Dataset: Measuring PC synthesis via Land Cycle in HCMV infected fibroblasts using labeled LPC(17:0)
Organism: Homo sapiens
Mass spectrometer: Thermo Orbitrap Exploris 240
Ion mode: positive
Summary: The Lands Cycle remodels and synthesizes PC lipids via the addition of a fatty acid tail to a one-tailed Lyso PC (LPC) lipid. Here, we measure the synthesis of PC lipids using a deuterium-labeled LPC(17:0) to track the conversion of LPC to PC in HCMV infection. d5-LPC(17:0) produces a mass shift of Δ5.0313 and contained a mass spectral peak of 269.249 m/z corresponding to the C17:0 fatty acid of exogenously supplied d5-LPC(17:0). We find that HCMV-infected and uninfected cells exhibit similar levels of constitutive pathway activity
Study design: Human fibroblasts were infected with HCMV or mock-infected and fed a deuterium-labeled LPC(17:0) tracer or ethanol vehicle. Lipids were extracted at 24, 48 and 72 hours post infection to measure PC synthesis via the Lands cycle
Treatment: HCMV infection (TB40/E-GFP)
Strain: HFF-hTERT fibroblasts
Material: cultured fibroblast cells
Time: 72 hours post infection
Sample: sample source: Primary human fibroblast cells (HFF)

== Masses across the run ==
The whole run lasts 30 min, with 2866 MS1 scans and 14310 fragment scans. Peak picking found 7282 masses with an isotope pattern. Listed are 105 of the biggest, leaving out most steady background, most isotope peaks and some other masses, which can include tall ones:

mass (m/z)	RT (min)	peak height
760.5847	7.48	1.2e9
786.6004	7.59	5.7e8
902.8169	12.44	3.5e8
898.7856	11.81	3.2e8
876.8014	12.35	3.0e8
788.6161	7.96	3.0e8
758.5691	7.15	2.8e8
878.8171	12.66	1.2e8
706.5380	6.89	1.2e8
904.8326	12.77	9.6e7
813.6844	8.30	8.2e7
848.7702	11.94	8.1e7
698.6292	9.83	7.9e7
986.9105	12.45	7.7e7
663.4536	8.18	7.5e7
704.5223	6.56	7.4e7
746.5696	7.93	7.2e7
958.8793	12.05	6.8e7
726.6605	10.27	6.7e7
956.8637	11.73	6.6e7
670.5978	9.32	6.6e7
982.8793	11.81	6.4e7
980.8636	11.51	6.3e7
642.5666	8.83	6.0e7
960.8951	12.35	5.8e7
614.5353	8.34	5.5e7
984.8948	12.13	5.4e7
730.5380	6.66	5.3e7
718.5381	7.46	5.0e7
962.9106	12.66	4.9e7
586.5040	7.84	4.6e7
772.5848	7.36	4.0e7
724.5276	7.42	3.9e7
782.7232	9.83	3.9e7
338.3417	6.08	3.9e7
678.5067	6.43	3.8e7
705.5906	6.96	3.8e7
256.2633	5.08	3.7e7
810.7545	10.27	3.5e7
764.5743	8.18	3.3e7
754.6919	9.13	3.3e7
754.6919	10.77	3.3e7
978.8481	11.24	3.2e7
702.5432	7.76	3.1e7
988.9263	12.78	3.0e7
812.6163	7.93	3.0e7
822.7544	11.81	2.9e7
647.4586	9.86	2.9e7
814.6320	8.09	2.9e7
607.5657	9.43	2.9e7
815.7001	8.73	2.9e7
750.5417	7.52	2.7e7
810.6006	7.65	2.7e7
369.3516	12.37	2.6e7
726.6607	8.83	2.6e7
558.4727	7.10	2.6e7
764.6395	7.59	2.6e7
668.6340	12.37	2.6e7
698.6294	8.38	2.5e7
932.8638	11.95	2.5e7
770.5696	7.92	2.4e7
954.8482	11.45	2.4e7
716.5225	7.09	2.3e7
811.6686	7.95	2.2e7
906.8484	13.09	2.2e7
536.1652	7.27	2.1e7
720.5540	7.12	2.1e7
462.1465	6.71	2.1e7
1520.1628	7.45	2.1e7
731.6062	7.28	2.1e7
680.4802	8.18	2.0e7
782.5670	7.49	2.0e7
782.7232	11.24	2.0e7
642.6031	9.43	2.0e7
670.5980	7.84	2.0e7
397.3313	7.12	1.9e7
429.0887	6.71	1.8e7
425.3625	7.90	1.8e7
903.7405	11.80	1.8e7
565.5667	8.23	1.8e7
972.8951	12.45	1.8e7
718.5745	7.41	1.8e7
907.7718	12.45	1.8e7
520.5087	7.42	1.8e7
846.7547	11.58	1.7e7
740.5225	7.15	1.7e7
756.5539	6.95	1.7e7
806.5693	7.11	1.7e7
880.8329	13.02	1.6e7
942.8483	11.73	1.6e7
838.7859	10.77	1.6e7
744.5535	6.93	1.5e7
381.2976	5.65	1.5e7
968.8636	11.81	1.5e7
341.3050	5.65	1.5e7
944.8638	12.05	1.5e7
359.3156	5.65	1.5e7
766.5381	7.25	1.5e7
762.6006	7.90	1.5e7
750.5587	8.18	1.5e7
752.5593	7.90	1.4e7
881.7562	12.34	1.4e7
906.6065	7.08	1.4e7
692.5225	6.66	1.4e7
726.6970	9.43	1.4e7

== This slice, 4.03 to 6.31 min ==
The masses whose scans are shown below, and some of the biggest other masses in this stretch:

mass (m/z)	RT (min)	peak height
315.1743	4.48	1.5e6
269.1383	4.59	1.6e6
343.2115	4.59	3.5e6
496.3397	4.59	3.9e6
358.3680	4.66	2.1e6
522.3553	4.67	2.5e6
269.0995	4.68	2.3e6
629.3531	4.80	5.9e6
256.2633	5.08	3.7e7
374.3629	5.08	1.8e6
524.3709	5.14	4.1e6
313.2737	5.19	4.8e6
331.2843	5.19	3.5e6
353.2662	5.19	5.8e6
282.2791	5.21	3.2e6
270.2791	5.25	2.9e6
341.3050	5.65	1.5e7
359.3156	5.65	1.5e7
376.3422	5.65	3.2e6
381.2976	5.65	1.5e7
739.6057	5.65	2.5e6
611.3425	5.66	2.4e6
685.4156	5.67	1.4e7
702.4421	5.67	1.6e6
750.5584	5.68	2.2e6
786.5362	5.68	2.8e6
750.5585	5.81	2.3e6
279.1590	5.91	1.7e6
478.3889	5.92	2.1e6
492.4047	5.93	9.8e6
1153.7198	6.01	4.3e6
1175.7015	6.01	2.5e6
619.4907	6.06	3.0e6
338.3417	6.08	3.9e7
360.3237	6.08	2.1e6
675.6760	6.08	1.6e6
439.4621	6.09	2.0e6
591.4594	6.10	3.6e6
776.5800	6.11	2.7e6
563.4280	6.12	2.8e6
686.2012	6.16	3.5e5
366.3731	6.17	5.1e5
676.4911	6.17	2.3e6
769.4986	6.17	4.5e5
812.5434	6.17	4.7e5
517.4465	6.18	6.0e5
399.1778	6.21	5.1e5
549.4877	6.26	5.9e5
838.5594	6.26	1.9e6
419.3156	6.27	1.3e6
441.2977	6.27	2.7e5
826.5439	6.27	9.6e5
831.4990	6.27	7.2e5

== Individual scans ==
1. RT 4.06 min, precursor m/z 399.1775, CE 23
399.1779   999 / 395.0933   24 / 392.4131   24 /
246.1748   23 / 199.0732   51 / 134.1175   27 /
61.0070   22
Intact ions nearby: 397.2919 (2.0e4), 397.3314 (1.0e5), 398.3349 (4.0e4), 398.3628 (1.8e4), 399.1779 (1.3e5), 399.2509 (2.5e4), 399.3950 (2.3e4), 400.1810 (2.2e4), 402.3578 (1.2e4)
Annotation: Best ion formula, uncertain: C21H28NaO6+. This scan alone may not settle the call.

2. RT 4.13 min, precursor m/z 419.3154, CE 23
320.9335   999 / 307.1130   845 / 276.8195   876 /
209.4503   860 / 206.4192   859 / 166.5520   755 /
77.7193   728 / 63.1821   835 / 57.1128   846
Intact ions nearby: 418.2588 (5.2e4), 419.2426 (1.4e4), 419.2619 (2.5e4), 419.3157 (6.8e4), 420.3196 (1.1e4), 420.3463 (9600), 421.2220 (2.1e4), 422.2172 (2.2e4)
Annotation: Best ion formula, uncertain: C26H43O4+. Possibly formed in the source. Some main peaks are unassigned, so the spectrum may be mixed.

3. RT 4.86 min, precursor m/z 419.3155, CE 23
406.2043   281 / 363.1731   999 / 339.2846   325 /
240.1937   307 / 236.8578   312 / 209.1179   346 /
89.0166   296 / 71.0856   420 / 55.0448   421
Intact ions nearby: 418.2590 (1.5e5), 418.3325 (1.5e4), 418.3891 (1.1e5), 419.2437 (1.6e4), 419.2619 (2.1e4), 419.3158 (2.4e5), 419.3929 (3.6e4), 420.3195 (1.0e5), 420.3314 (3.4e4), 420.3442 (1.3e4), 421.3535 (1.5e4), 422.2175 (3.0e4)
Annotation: Best ion formula, uncertain: C26H43O4+.

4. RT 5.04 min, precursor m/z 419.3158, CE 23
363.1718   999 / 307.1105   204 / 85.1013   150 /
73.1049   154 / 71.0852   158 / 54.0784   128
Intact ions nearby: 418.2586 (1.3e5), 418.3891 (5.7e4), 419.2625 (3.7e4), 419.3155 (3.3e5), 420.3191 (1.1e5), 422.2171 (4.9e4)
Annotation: Best ion formula, uncertain: C26H43O4+. This scan alone may not settle the call. Some main peaks are unassigned, so the spectrum may be mixed.

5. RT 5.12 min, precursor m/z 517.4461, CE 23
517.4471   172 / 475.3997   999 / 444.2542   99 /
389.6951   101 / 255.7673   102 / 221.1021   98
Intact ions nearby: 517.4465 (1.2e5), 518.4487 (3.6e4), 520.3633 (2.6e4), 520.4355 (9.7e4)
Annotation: Losses from the precursor: C3H6 to 475.3997. Ranked ion formulas (unconfirmed): C30H61O6+, score 0.77. Top candidate: [M+H]+ of C30H60O6. If C30H61O6+: assigned product ions: 475.3997 C27H55O6+, 221.1021 C9H17O6+. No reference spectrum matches.

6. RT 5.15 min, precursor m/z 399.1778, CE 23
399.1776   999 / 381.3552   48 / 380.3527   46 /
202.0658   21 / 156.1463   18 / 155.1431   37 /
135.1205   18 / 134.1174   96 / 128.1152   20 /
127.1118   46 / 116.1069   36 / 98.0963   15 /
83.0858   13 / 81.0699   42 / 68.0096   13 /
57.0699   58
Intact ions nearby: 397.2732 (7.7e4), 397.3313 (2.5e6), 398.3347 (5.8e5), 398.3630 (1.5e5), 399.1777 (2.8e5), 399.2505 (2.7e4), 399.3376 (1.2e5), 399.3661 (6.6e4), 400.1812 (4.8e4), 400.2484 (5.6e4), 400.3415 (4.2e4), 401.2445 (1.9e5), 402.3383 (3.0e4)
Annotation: No confident formula. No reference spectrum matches.

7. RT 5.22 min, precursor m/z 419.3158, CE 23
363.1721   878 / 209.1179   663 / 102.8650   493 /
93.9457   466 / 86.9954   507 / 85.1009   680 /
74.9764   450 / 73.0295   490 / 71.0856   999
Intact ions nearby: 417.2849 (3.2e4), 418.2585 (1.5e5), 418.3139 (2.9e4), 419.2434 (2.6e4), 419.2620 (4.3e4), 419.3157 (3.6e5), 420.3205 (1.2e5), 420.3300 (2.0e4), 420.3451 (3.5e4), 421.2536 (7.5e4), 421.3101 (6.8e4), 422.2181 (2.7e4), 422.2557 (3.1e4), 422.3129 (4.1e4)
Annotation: C26H43O4+; most likely C26H42O4 as [M+H]+. No structure assigned.

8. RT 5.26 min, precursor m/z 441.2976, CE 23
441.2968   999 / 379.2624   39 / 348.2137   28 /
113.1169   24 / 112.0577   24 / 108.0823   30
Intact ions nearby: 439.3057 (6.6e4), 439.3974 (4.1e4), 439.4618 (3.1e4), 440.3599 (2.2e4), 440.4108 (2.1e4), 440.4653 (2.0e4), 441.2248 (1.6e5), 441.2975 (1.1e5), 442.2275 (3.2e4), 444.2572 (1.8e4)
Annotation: Comes out with scan 7, and the two masses fit one molecule, C26H42O4, as [M+H]+ there and [M+Na]+ here. So this ion is probably C26H42NaO4+.

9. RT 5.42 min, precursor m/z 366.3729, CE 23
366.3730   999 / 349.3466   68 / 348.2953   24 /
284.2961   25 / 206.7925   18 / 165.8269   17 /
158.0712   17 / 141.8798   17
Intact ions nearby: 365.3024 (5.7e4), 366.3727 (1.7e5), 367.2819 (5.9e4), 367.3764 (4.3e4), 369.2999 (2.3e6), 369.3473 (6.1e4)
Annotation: Best ion formula, uncertain: C24H48NO+.

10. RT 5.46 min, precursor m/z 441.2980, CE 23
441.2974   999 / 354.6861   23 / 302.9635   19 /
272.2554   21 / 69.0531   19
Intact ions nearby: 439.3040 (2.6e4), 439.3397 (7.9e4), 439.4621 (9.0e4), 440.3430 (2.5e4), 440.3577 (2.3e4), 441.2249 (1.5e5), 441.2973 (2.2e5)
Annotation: This mass peaks at the same time as that of scan 7, and together they fit one molecule, C26H42O4, as [M+H]+ there and [M+Na]+ here. That would make the ion C26H42NaO4+.

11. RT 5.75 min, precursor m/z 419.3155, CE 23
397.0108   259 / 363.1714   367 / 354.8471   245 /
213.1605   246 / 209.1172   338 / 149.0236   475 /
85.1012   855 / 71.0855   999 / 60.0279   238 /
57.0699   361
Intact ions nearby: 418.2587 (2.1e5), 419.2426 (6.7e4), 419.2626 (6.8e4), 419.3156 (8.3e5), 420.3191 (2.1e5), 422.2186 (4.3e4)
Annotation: C26H43O4+; most likely C26H42O4 as [M+H]+. No structure assigned. Estimated probability 0.93. Likely class: Benzene and substituted derivatives.
Annotated peaks: 57.0699 C4H9+; 71.0855 C5H11+; 85.1012 C6H13+; 149.0236 C8H5O3+; 209.1172 C12H17O3+

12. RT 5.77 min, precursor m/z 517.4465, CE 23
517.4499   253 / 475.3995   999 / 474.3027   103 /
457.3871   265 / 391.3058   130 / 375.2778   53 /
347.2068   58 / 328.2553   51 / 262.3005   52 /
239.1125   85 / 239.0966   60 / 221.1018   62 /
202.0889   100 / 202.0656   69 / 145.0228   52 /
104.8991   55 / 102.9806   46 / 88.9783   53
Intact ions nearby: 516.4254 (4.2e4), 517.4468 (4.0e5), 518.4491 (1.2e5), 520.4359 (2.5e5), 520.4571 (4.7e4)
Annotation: Losses from the precursor: C3H6 to 475.3995. Ranked ion formulas (unconfirmed): C30H61O6+, score 0.39. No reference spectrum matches.

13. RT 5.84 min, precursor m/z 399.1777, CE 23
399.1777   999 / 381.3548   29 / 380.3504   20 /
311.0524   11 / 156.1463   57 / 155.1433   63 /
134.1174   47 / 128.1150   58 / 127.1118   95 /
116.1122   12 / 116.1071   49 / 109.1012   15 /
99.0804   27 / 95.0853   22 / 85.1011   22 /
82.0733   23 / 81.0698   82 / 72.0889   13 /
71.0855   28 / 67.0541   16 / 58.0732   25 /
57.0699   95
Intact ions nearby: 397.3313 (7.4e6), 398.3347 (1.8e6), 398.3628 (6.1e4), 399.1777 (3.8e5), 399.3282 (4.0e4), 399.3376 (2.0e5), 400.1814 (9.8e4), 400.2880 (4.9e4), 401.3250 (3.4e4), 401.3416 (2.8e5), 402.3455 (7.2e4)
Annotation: No confident formula. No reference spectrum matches.

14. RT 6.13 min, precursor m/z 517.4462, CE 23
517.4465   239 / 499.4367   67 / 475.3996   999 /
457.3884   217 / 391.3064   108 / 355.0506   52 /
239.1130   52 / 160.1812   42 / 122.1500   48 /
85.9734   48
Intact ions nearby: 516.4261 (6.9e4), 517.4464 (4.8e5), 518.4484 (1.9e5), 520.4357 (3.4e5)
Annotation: Best formula C30H60O6 as [M+H]+; not identified further.
Annotated peaks: 391.3064 C21H43O6+; 457.3884 C27H53O5+; 475.3996 C27H55O6+; 499.4367 C30H59O5+; 517.4465 C30H61O6+ precursor

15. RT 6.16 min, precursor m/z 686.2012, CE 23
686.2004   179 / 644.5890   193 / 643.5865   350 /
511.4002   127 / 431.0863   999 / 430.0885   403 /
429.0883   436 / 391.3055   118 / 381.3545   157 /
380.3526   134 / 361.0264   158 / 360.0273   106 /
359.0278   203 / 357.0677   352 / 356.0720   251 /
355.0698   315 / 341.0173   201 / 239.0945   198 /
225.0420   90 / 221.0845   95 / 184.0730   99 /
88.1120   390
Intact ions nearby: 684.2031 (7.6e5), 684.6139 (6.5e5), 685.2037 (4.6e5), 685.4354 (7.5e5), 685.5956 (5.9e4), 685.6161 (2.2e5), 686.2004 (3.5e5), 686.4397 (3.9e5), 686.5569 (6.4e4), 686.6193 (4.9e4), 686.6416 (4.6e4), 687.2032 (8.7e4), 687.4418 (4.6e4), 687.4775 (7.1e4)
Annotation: No confident formula. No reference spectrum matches. The spectrum may be mixed.

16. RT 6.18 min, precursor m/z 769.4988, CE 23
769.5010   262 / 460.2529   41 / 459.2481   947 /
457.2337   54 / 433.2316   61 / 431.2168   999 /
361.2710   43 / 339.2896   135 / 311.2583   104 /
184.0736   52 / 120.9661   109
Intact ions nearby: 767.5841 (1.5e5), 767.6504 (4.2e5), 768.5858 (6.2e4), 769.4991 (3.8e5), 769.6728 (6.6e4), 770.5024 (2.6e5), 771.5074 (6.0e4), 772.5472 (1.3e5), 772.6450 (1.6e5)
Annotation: C40H75NaO10P+; most likely C40H75O10P as [M+Na]+. No structure assigned. Estimated probability 0.90. Likely class: Glycerophospholipids.
Annotated peaks: 311.2583 C19H35O3+; 339.2896 C21H39O3+; 361.2710 C21H38NaO3+; 431.2168 C19H37NaO7P+; 433.2316 C19H39NaO7P+; 459.2481 C21H41NaO7P+; 769.5010 C40H75NaO10P+ precursor

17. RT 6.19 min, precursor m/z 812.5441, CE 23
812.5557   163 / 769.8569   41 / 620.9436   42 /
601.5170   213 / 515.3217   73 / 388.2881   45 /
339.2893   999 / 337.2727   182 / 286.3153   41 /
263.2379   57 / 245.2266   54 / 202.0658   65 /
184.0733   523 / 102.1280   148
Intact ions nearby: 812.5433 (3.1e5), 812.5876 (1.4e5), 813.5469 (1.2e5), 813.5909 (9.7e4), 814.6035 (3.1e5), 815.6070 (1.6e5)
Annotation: C44H79NO10P+; most likely C44H78NO10P as [M+H]+. No structure assigned. Estimated probability 0.76.
Annotated peaks: 102.1280 C6H16N+; 184.0733 C5H15NO4P+; 202.0658 C15H8N+; 245.2266 C18H29+; 337.2727 C21H37O3+; 339.2893 C21H39O3+; 601.5170 C39H69O4+

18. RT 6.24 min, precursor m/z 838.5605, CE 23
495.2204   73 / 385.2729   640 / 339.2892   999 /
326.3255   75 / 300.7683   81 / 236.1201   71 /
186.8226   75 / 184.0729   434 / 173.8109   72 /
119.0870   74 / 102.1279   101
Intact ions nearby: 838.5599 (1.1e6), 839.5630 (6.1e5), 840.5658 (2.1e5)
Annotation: C46H81NO10P+; most likely C46H80NO10P as [M+H]+. No structure assigned. Estimated probability 0.94. Likely class: Glycerophospholipids.
Annotated peaks: 102.1279 C6H16N+; 184.0729 C5H15NO4P+; 339.2892 C21H39O3+; 385.2729 C25H37O3+

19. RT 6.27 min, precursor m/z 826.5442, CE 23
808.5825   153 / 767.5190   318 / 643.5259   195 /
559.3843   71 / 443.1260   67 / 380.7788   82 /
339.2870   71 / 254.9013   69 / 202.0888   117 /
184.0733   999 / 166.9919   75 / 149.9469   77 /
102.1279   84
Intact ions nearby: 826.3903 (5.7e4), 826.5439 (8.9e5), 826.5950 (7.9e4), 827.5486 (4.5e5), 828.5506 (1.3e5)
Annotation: Best ion formula, uncertain: C41H81NO13P+. Estimated probability 0.87. Likely class: Glycerophospholipids. This ion alone may not settle the call.
Annotated peaks: 184.0733 C5H15NO4P+; 559.3843 C30H55O9+

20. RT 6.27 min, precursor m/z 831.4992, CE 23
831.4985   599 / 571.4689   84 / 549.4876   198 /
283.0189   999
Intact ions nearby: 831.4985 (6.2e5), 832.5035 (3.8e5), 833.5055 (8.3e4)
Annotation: C41H77NaO13P+; most likely C41H77O13P as [M+Na]+. No structure assigned. Estimated probability 0.99. Likely class: Glycerophospholipids.
Annotated peaks: 283.0189 C6H13NaO9P+; 549.4876 C35H65O4+; 571.4689 C35H64NaO4+; 831.4985 C41H77NaO13P+ precursor

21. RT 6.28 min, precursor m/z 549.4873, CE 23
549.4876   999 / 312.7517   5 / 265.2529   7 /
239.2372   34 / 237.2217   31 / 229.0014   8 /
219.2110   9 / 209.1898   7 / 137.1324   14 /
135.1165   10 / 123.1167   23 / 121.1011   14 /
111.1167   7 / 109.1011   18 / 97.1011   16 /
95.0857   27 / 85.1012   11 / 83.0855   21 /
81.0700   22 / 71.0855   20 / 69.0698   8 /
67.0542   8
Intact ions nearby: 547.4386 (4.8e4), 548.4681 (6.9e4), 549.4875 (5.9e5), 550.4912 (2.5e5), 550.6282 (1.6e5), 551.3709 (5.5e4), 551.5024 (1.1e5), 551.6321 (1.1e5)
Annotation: Elutes with scan 20, whose fragments include this mass, so it may be a piece formed before the scan. Without that clue: The ion is C35H65O4+. Estimated probability 1.00. Likely class: Glycerolipids.
Annotated peaks: 67.0542 C5H7+; 69.0698 C5H9+; 71.0855 C5H11+; 81.0700 C6H9+; 83.0855 C6H11+; 85.1012 C6H13+; 95.0857 C7H11+; 97.1011 C7H13+; 109.1011 C8H13+; 111.1167 C8H15+; 121.1011 C9H13+; 123.1167 C9H15+; 135.1165 C10H15+; 137.1324 C10H17+; 209.1898 C14H25O+; 219.2110 C16H27+; 237.2217 C16H29O+; 239.2372 C16H31O+; 265.2529 C18H33O+; 549.4876 C35H65O4+ precursor

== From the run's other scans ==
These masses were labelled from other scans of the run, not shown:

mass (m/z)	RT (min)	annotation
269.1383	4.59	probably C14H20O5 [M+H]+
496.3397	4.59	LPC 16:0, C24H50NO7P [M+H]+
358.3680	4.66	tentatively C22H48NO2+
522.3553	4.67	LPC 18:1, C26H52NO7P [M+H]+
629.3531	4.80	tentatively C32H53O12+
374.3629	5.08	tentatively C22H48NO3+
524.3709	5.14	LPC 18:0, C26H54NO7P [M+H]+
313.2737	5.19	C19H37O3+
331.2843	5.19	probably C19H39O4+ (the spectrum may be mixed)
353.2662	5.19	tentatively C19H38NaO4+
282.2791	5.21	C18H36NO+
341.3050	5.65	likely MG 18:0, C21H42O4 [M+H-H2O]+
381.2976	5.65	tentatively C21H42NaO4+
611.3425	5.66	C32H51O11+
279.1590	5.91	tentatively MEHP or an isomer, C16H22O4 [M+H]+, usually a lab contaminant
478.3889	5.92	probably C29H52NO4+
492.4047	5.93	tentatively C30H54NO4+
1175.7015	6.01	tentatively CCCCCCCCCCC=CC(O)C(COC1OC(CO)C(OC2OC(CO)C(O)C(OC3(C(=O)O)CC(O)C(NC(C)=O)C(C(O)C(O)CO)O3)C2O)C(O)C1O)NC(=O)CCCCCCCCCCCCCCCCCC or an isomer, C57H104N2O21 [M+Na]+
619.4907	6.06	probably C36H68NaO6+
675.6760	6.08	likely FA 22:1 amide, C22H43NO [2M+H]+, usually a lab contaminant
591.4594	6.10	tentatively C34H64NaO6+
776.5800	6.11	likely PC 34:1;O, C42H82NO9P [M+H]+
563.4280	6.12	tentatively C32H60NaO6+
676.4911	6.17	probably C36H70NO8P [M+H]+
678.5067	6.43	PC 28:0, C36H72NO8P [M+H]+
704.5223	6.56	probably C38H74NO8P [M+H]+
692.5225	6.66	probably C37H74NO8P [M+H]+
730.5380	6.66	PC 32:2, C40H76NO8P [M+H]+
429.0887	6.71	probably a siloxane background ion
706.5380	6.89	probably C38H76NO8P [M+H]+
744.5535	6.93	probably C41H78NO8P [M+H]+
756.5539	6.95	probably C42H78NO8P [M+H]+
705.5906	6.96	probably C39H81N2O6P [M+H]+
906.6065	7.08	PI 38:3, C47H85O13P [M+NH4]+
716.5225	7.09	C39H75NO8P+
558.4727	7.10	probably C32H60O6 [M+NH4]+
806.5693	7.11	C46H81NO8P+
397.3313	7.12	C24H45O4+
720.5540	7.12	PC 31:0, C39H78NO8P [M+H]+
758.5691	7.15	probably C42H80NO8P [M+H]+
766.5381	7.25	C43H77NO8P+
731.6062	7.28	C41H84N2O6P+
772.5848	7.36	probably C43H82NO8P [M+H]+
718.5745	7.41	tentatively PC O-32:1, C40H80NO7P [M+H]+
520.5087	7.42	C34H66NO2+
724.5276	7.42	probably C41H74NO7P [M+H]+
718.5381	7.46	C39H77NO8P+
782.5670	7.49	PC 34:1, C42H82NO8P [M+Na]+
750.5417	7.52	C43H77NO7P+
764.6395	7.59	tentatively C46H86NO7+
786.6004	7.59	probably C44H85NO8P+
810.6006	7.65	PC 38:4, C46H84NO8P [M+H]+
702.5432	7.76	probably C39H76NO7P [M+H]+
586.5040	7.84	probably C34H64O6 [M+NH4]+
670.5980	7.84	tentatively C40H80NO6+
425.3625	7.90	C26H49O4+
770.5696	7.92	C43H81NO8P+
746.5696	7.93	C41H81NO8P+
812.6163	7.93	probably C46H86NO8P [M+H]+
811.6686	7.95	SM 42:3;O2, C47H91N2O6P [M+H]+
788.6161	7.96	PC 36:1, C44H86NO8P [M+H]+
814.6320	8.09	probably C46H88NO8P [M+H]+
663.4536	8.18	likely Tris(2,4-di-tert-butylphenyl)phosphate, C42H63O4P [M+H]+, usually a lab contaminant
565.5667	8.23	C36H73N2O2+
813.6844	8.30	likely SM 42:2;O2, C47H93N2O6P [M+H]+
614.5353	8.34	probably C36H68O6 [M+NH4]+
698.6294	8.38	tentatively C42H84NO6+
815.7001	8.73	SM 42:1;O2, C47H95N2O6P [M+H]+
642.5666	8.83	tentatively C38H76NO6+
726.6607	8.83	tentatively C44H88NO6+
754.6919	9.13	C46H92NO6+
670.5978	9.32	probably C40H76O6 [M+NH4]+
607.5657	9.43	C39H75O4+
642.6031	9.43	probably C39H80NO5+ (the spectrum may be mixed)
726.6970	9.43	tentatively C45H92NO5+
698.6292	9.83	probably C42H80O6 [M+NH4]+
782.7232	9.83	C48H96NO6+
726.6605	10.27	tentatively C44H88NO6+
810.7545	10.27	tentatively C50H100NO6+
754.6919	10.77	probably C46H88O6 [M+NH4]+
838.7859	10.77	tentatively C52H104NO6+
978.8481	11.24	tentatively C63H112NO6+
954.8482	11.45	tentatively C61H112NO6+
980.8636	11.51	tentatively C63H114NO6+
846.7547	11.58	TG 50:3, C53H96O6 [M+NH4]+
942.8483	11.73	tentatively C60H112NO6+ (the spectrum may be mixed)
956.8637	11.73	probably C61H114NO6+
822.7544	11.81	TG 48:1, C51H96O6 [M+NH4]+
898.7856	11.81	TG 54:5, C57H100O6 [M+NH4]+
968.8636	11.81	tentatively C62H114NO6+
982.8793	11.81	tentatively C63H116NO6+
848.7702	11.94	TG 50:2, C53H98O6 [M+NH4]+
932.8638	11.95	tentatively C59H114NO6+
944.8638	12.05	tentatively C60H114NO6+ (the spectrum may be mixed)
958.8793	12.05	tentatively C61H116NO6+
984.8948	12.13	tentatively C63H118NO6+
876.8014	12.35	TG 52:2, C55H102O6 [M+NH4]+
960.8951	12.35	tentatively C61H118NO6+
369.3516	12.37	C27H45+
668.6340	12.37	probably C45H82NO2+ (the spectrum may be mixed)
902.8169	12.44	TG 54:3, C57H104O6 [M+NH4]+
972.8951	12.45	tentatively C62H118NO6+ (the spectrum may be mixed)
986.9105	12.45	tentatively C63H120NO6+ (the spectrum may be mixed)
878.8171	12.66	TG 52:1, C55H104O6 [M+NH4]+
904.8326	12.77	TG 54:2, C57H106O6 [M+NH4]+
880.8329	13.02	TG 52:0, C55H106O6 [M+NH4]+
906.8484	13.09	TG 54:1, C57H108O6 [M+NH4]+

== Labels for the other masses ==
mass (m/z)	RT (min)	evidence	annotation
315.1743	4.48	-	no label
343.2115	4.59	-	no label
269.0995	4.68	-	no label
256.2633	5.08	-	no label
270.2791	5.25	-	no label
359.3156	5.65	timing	probably [M+H]+ of the molecule that gives 381.2976 (tentatively C21H42O4)
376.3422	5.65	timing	probably [M+NH4]+ of the molecule that gives 381.2976 (tentatively C21H42O4)
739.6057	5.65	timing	probably [2M+Na]+ of the molecule that gives 341.3050 (likely MG 18:0)
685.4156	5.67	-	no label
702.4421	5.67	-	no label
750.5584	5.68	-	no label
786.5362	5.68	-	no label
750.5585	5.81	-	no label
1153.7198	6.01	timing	probably [M+H]+ of the molecule that gives 1175.7015 (C57H104N2O21)
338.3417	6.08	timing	probably [M+H]+ of the molecule that gives 675.6760 (likely FA 22:1 amide), usually a lab contaminant
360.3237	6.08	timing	probably [M+Na]+ of the molecule that gives 675.6760 (likely FA 22:1 amide), usually a lab contaminant
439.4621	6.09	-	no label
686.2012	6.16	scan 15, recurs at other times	no label (perhaps background, or a peak's tail)
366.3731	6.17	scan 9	tentatively C24H48NO+
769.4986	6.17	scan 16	probably C40H75O10P [M+Na]+
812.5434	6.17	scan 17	probably C44H78NO10P [M+H]+
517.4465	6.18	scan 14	probably C30H60O6 [M+H]+
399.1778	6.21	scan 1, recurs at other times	tentatively C21H28NaO6+ (perhaps background, or a peak's tail)
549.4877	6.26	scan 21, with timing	C35H65O4+, probably an in-source fragment of the molecule that gives 831.4990 (C41H77O13P)
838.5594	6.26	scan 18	probably C46H80NO10P [M+H]+
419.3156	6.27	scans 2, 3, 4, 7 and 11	probably C26H42O4 [M+H]+
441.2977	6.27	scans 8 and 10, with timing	probably [M+Na]+ of the molecule that gives 419.3156 (C26H42O4)
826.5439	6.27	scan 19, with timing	probably [M+NH4]+ of the molecule that gives 831.4990 (C41H77O13P)
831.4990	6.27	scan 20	probably C41H77O13P [M+Na]+
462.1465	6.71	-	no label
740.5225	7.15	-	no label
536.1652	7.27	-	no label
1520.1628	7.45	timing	probably [2M+H]+ of the molecule that gives 782.5670 (PC 34:1)
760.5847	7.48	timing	probably [M+H]+ of the molecule that gives 782.5670 (PC 34:1)
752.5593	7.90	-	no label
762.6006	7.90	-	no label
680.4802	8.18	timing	probably [M+NH4]+ of the molecule that gives 663.4536 (likely Tris(2,4-di-tert-butylphenyl)phosphate), usually a lab contaminant
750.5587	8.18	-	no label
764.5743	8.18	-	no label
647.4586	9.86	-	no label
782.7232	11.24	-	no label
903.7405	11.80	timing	probably [M+Na]+ of the molecule that gives 898.7856 (TG 54:5)
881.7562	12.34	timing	probably [M+Na]+ of the molecule that gives 876.8014 (TG 52:2)
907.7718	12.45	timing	probably [M+Na]+ of the molecule that gives 902.8169 (TG 54:3)
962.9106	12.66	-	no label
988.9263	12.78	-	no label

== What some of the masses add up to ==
- At 5.65 min, 2 masses probably come from one molecule, likely MG 18:0 (C21H42O4): 341.3050 [M+H-H2O]+ and 739.6057 [2M+Na]+.
- At 5.65 min, 3 masses probably come from one molecule, C21H42O4: 381.2976 [M+Na]+, 359.3156 [M+H]+ and 376.3422 [M+NH4]+.
- At 6.01 min, 2 masses probably come from one molecule, tentatively CCCCCCCCCCC=CC(O)C(COC1OC(CO)C(OC2OC(CO)C(O)C(OC3(C(=O)O)CC(O)C(NC(C)=O)C(C(O)C(O)CO)O3)C2O)C(O)C1O)NC(=O)CCCCCCCCCCCCCCCCCC or an isomer (C57H104N2O21): 1175.7015 [M+Na]+ and 1153.7198 [M+H]+.
- At 6.08 min, 3 masses probably come from one molecule, likely FA 22:1 amide (C22H43NO), usually a lab contaminant: 675.6760 [2M+H]+, 338.3417 [M+H]+ and 360.3237 [M+Na]+.
- At 6.27 min, 2 masses probably come from one molecule, C26H42O4: 419.3156 [M+H]+ and 441.2977 [M+Na]+.
- At 6.27 min, 3 masses probably come from one molecule, C41H77O13P: 831.4990 [M+Na]+, 826.5439 [M+NH4]+ and 549.4877 fragment.
- At 7.49 min, 3 masses probably come from one molecule, PC 34:1 (C42H82NO8P): 782.5670 [M+Na]+, 760.5847 [M+H]+ and 1520.1628 [2M+H]+.
- At 8.18 min, 2 masses probably come from one molecule, likely Tris(2,4-di-tert-butylphenyl)phosphate (C42H63O4P), usually a lab contaminant: 663.4536 [M+H]+ and 680.4802 [M+NH4]+.
- At 11.81 min, 2 masses probably come from one molecule, TG 54:5 (C57H100O6): 898.7856 [M+NH4]+ and 903.7405 [M+Na]+.
- At 12.35 min, 2 masses probably come from one molecule, TG 52:2 (C55H102O6): 876.8014 [M+NH4]+ and 881.7562 [M+Na]+.
- At 12.44 min, 2 masses probably come from one molecule, TG 54:3 (C57H104O6): 902.8169 [M+NH4]+ and 907.7718 [M+Na]+.